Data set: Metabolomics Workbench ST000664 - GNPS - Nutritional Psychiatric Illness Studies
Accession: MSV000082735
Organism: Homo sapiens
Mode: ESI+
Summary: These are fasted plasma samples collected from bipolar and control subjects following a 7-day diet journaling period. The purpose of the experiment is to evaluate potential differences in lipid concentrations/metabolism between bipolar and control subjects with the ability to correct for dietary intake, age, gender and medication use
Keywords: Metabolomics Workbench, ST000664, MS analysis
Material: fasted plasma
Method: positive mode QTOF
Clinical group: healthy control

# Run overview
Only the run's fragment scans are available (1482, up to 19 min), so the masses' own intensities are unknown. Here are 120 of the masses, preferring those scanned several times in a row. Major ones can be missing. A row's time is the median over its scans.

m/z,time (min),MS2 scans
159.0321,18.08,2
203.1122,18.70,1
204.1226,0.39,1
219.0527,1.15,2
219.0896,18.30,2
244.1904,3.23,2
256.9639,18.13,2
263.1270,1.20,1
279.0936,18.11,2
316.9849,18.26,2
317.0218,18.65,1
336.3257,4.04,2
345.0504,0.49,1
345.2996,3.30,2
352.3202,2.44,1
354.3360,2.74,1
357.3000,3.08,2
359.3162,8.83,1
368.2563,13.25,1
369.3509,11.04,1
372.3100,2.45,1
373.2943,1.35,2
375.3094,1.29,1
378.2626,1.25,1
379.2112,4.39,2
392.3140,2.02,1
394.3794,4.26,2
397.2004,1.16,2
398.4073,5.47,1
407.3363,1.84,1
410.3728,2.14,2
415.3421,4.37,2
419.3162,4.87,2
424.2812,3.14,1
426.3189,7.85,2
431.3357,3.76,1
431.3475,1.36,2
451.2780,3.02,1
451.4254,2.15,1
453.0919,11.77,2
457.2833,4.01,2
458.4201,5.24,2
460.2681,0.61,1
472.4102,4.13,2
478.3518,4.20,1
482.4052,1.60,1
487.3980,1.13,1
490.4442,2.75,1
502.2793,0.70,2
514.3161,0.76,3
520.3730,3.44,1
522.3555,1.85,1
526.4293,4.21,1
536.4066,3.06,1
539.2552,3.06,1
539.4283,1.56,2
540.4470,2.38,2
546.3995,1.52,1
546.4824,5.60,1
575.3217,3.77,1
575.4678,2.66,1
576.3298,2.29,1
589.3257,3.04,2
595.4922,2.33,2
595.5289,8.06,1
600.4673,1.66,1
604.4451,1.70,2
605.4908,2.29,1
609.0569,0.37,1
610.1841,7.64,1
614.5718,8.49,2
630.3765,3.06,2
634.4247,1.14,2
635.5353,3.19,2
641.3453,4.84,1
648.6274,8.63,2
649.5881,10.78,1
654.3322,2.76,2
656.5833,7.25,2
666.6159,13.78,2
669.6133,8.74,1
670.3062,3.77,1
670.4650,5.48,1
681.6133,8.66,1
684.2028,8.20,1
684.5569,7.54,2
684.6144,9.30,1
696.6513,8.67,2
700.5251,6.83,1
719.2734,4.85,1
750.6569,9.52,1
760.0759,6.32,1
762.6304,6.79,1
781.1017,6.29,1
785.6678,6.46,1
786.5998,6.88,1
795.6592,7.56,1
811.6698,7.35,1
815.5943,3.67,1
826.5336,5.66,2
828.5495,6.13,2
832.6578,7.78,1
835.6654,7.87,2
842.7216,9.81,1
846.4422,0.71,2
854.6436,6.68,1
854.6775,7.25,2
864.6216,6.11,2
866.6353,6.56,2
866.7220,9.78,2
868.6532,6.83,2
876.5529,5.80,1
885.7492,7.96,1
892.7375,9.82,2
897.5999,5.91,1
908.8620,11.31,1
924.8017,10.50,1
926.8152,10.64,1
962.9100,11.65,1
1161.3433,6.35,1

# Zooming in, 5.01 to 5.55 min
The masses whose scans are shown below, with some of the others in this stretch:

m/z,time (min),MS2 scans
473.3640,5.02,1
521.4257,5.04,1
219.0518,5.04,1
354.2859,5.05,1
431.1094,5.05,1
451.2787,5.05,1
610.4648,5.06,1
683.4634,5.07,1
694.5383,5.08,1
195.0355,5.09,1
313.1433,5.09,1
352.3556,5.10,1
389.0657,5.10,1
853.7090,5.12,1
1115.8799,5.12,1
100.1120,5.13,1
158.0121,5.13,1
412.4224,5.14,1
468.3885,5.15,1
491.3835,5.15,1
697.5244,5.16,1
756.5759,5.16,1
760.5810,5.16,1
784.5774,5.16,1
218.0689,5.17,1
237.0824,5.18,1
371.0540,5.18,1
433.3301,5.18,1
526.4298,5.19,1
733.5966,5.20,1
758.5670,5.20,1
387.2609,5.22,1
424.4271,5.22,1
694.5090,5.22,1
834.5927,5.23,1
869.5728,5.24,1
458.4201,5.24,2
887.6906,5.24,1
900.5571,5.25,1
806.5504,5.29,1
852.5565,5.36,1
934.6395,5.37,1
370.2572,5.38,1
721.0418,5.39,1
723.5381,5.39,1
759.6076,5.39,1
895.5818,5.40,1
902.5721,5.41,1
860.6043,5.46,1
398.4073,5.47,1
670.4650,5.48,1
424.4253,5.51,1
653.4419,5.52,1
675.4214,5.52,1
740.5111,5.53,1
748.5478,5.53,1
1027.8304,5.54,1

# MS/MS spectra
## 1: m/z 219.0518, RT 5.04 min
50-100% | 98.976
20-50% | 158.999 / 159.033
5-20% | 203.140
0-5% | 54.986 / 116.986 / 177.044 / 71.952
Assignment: Reads as metal adduct ion.

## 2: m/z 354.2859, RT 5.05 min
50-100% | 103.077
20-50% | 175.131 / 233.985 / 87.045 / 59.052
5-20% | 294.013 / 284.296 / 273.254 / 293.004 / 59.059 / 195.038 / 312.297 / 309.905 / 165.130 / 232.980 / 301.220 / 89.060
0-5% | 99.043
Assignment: Low-mass fragments fit 89.060 C4H9O2+, 87.045 C4H7O2+, 59.059 C2H7N2+.

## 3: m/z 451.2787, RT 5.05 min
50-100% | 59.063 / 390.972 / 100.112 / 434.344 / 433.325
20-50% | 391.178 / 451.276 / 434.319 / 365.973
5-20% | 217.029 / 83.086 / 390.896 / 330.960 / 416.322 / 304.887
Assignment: Low-mass fragments fit 100.112 C6H14N+, 83.086 C6H11+.

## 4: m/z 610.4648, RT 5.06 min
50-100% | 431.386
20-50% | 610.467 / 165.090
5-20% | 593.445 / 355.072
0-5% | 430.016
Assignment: Tentatively Cc1c(C)c2c(c(C)c1OC1OC(CO)C(O)C(O)C1O)CCC(C)(CCCC(C)CCCC(C)CCCC(C)C)O2 or a related isomer (C35H60O7, [M+NH4]+). Class: Prenol lipids.
Fragment ions:
- 610.467 C35H64NO7+ precursor
- 593.445 C35H61O7+ (loss of NH3)
- 431.386 C29H51O2+ (loss of C6H13NO5)
- 165.090 C10H13O2+

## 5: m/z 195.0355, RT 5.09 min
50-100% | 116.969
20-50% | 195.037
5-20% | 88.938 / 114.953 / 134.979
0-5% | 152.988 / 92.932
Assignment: Reads as inorganic or metal-containing ion.

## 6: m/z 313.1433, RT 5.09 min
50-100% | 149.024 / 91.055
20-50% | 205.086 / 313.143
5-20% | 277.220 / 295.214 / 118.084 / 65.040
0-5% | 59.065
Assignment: Likely Benzyl butyl phthalate, CCCCOC(=O)c1ccccc1C(=O)OCc1ccccc1 or a close isomer (C19H20O4, [M+H]+).
Fragment ions:
- 313.143 C19H21O4+ precursor
- 205.086 C12H13O3+ (loss of C7H8O)
- 149.024 C8H5O3+ (loss of C11H16O)
- 91.055 C7H7+
Candidates for C19H20O4 [M+H]+, with the chance of each:
- Benzyl butyl phthalate, CCCCOC(=O)c1ccccc1C(=O)OCc1ccccc1: 44%
- none of these: 56%

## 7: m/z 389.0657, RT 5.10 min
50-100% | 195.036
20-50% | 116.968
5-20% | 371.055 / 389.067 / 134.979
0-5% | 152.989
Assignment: Possibly a dimer of the ion at 195.036. Losses from the precursor: H2O to 371.055.

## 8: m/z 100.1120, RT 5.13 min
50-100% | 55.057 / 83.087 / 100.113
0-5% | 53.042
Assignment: Composition C6H14N+; not identified further.

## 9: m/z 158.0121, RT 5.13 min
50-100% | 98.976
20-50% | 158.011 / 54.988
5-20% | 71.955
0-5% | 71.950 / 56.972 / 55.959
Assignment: Reads as inorganic or metal-containing ion.

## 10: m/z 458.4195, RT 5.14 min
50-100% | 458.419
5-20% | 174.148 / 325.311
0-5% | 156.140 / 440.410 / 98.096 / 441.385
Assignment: Ion C27H56NO4+, likely [M+H]+ of C27H55NO4; structure open.
Fragment ions:
- 458.419 C27H56NO4+ precursor
- 440.410 C27H54NO3+ (loss of H2O)
- 325.311 C21H41O2+ (loss of C6H15NO2)
- 174.148 C9H20NO2+
- 98.096 C6H12N+
Candidates for C27H55NO4 [M+H]+, with the chance of each:
- CCCCCCCCCCCCCCCCCC(=O)OC(C)CN(CC(C)O)CC(C)O (in silico): 10%
- none of these: 90%

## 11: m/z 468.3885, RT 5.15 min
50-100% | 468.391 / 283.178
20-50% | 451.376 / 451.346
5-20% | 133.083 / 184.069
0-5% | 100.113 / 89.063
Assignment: Best ion formula, uncertain: C24H54NO7+. The call may need more than this one scan.

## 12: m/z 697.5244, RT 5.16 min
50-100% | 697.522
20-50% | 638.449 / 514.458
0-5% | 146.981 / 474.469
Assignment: Lipid SM 32:1;O2 (C37H75N2O6P, [M+Na]+); chains and positions are not fixed.
Fragment ions:
- 697.522 C37H75N2NaO6P+ precursor
- 638.449 C34H66NNaO6P+ (loss of C3H9N)

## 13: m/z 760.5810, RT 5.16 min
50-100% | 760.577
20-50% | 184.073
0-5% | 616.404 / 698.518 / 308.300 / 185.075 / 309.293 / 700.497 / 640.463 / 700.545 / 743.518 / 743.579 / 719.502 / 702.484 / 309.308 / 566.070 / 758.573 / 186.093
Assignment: phosphatidylcholine; PC 34:1; C42H82NO8P; [M+H]+.
Fragment ions:
- 184.073 C5H15NO4P+

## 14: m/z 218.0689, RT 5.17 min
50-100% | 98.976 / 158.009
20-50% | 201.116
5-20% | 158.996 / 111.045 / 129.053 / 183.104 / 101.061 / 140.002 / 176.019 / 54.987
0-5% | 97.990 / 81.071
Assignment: Likely calcium adduct ion: CaC5H17NO4Na+.

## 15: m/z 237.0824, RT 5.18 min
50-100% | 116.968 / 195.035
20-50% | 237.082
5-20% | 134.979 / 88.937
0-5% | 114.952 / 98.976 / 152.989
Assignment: Reads as inorganic or metal-containing ion.

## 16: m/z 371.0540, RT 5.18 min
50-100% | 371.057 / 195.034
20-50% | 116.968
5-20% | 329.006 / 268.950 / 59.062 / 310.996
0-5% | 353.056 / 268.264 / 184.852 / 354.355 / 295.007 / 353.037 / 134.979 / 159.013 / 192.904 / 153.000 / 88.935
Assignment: Reads as metal adduct ion.

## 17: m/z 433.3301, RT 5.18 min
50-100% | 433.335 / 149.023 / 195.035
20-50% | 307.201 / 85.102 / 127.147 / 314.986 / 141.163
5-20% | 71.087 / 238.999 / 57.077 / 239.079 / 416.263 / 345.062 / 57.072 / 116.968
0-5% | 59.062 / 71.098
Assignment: Composition C27H45O4+; not identified further. A better scan would help confirm this.

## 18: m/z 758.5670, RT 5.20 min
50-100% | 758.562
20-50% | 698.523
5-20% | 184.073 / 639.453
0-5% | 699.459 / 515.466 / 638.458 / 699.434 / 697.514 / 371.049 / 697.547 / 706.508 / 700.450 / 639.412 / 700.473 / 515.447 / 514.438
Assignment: Fragments are those of a phosphatidylcholine. Mass fits PC 34:2, C42H80NO8P, as [M+H]+.
Fragment ions:
- 758.562 C42H81NO8P+ precursor
- 698.523 C40H75O7P+•
- 697.514 C40H74O7P+ (loss of C2H7NO)
- 515.466 C31H63O5+
- 184.073 C5H15NO4P+

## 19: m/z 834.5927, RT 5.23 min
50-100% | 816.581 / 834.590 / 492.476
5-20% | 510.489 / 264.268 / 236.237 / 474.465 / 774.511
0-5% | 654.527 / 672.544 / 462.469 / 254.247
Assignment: Level 3: C44H83NO13 | [M+H]+ | Hex2Cer 32:1;O2 or isomer.
Fragment ions:
- 834.590 C44H84NO13+ precursor
- 816.581 C44H82NO12+ (loss of H2O)
- 474.465 C32H60NO+
- 264.268 C18H34N+
- 236.237 C16H30N+

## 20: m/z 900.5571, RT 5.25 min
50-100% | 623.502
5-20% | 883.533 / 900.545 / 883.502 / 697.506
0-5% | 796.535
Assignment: Lipid: PI 38:6 (C47H79O13P, [M+NH4]+).
Fragment ions:
- 883.533 C47H80O13P+ (loss of NH3)

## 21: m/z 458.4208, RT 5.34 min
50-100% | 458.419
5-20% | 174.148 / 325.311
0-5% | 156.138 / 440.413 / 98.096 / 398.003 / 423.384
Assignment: Ion C27H56NO4+, likely [M+H]+ of C27H55NO4; structure open.
Fragment ions:
- 458.419 C27H56NO4+ precursor
- 440.413 C27H54NO3+ (loss of H2O)
- 423.384 C27H51O3+ (loss of H2O + NH3)
- 325.311 C21H41O2+ (loss of C6H15NO2)
- 174.148 C9H20NO2+
- 156.138 C9H18NO+
- 98.096 C6H12N+
Candidates for C27H55NO4 [M+H]+, with the chance of each:
- CCCCCCCCCCCCCCCCCC(=O)OC(C)CN(CC(C)O)CC(C)O (in silico): 10%
- none of these: 90%

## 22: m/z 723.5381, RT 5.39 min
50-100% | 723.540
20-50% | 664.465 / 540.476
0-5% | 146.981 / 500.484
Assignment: Tentatively the lipid SM 34:2;O2 (C39H77N2O6P, [M+Na]+).
Fragment ions:
- 723.540 C39H77N2NaO6P+ precursor
- 664.465 C36H68NNaO6P+ (loss of C3H9N)

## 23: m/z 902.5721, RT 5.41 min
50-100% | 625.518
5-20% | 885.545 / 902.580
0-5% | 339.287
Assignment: Ion C47H85NO13P+, likely [M+NH4]+ of C47H81O13P; structure open.
Fragment ions:
- 902.580 C47H85NO13P+ precursor
- 885.545 C47H82O13P+ (loss of NH3)

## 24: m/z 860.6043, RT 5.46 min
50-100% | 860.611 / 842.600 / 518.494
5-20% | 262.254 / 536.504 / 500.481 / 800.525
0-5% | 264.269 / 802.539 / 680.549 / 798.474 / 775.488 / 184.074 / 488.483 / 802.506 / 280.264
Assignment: Tentatively the lipid Hex2Cer 34:2;O2 (C46H85NO13, [M+H]+).
Fragment ions:
- 860.611 C46H86NO13+ precursor
- 842.600 C46H84NO12+ (loss of H2O)
- 800.525 C43H76O13+•
- 680.549 C40H74NO7+ (loss of C6H12O6)
- 536.504 C34H66NO3+
- 518.494 C34H64NO2+
- 500.481 C34H62NO+
- 264.269 C18H34N+
- 262.254 C18H32N+

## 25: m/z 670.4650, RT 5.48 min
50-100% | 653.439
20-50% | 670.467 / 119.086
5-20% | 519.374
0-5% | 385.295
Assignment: Ion C40H64NO7+, likely [M+NH4]+ of C40H60O7; structure open.
Fragment ions:
- 670.467 C40H64NO7+ precursor
- 653.439 C40H61O7+ (loss of NH3)
- 119.086 C9H11+

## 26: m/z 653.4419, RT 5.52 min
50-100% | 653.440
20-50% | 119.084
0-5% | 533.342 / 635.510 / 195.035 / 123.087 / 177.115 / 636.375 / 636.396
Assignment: Elutes with scan 25, and the two masses fit one molecule, C40H60O7, as [M+NH4]+ there and [M+H]+ here. That would make the ion C40H61O7+.

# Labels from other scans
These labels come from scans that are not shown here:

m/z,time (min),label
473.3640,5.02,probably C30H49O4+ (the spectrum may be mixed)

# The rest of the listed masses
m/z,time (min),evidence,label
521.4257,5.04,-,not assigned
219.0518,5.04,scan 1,probably a metal adduct ion
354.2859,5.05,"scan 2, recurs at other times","not assigned (perhaps background, or a peak's tail)"
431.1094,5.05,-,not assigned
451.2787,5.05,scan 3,not assigned
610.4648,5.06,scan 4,"tentatively Cc1c(C)c2c(c(C)c1OC1OC(CO)C(O)C(O)C1O)CCC(C)(CCCC(C)CCCC(C)CCCC(C)C)O2 or an isomer, C35H60O7 [M+NH4]+"
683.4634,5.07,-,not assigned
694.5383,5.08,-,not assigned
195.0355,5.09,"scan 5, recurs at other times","probably an inorganic or metal-containing ion (perhaps background, or a peak's tail)"
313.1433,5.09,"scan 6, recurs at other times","likely Benzyl butyl phthalate or an isomer, C19H20O4 [M+H]+, usually a lab contaminant (perhaps background, or a peak's tail)"
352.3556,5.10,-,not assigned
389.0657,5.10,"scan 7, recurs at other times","not assigned (perhaps background, or a peak's tail)"
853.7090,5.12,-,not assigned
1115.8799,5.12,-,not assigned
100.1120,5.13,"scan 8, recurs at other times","probably C6H14N+ (perhaps background, or a peak's tail)"
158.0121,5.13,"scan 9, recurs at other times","probably an inorganic or metal-containing ion (perhaps background, or a peak's tail)"
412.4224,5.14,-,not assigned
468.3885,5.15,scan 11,tentatively C24H54NO7+
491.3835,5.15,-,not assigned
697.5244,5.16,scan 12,"SM 32:1;O2, C37H75N2O6P [M+Na]+"
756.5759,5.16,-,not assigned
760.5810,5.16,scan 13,"PC 34:1, C42H82NO8P [M+H]+"
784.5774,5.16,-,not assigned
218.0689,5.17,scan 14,probably a calcium adduct ion
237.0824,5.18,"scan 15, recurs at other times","probably an inorganic or metal-containing ion (perhaps background, or a peak's tail)"
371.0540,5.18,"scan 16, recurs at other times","probably a metal adduct ion (perhaps background, or a peak's tail)"
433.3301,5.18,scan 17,probably C27H45O4+
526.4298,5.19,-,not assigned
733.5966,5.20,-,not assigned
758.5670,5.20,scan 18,"PC 34:2, C42H80NO8P [M+H]+"
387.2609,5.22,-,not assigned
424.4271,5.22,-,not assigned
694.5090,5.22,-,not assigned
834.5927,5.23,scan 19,"tentatively Hex2Cer 32:1;O2 or an isomer, C44H83NO13 [M+H]+"
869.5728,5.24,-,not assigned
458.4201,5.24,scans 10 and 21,probably C27H55NO4 [M+H]+
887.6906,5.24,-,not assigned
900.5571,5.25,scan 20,"PI 38:6, C47H79O13P [M+NH4]+"
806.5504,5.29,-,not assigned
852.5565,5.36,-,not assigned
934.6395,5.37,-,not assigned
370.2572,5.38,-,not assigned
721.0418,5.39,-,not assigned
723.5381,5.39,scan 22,"tentatively SM 34:2;O2, C39H77N2O6P [M+Na]+"
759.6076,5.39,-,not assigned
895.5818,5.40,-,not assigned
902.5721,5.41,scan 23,probably C47H81O13P [M+NH4]+
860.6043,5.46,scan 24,"tentatively Hex2Cer 34:2;O2, C46H85NO13 [M+H]+"
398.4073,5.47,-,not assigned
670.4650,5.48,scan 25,probably C40H60O7 [M+NH4]+
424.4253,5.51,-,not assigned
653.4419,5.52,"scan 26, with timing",probably [M+H]+ of the molecule that gives 670.4650 (C40H60O7)
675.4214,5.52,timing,probably [M+Na]+ of the molecule that gives 670.4650 (C40H60O7)
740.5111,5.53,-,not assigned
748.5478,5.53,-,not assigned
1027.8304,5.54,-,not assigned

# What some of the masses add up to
- At 5.48 min, 3 masses probably come from one molecule, C40H60O7: 670.4650 [M+NH4]+, 653.4419 [M+H]+ and 675.4214 [M+Na]+.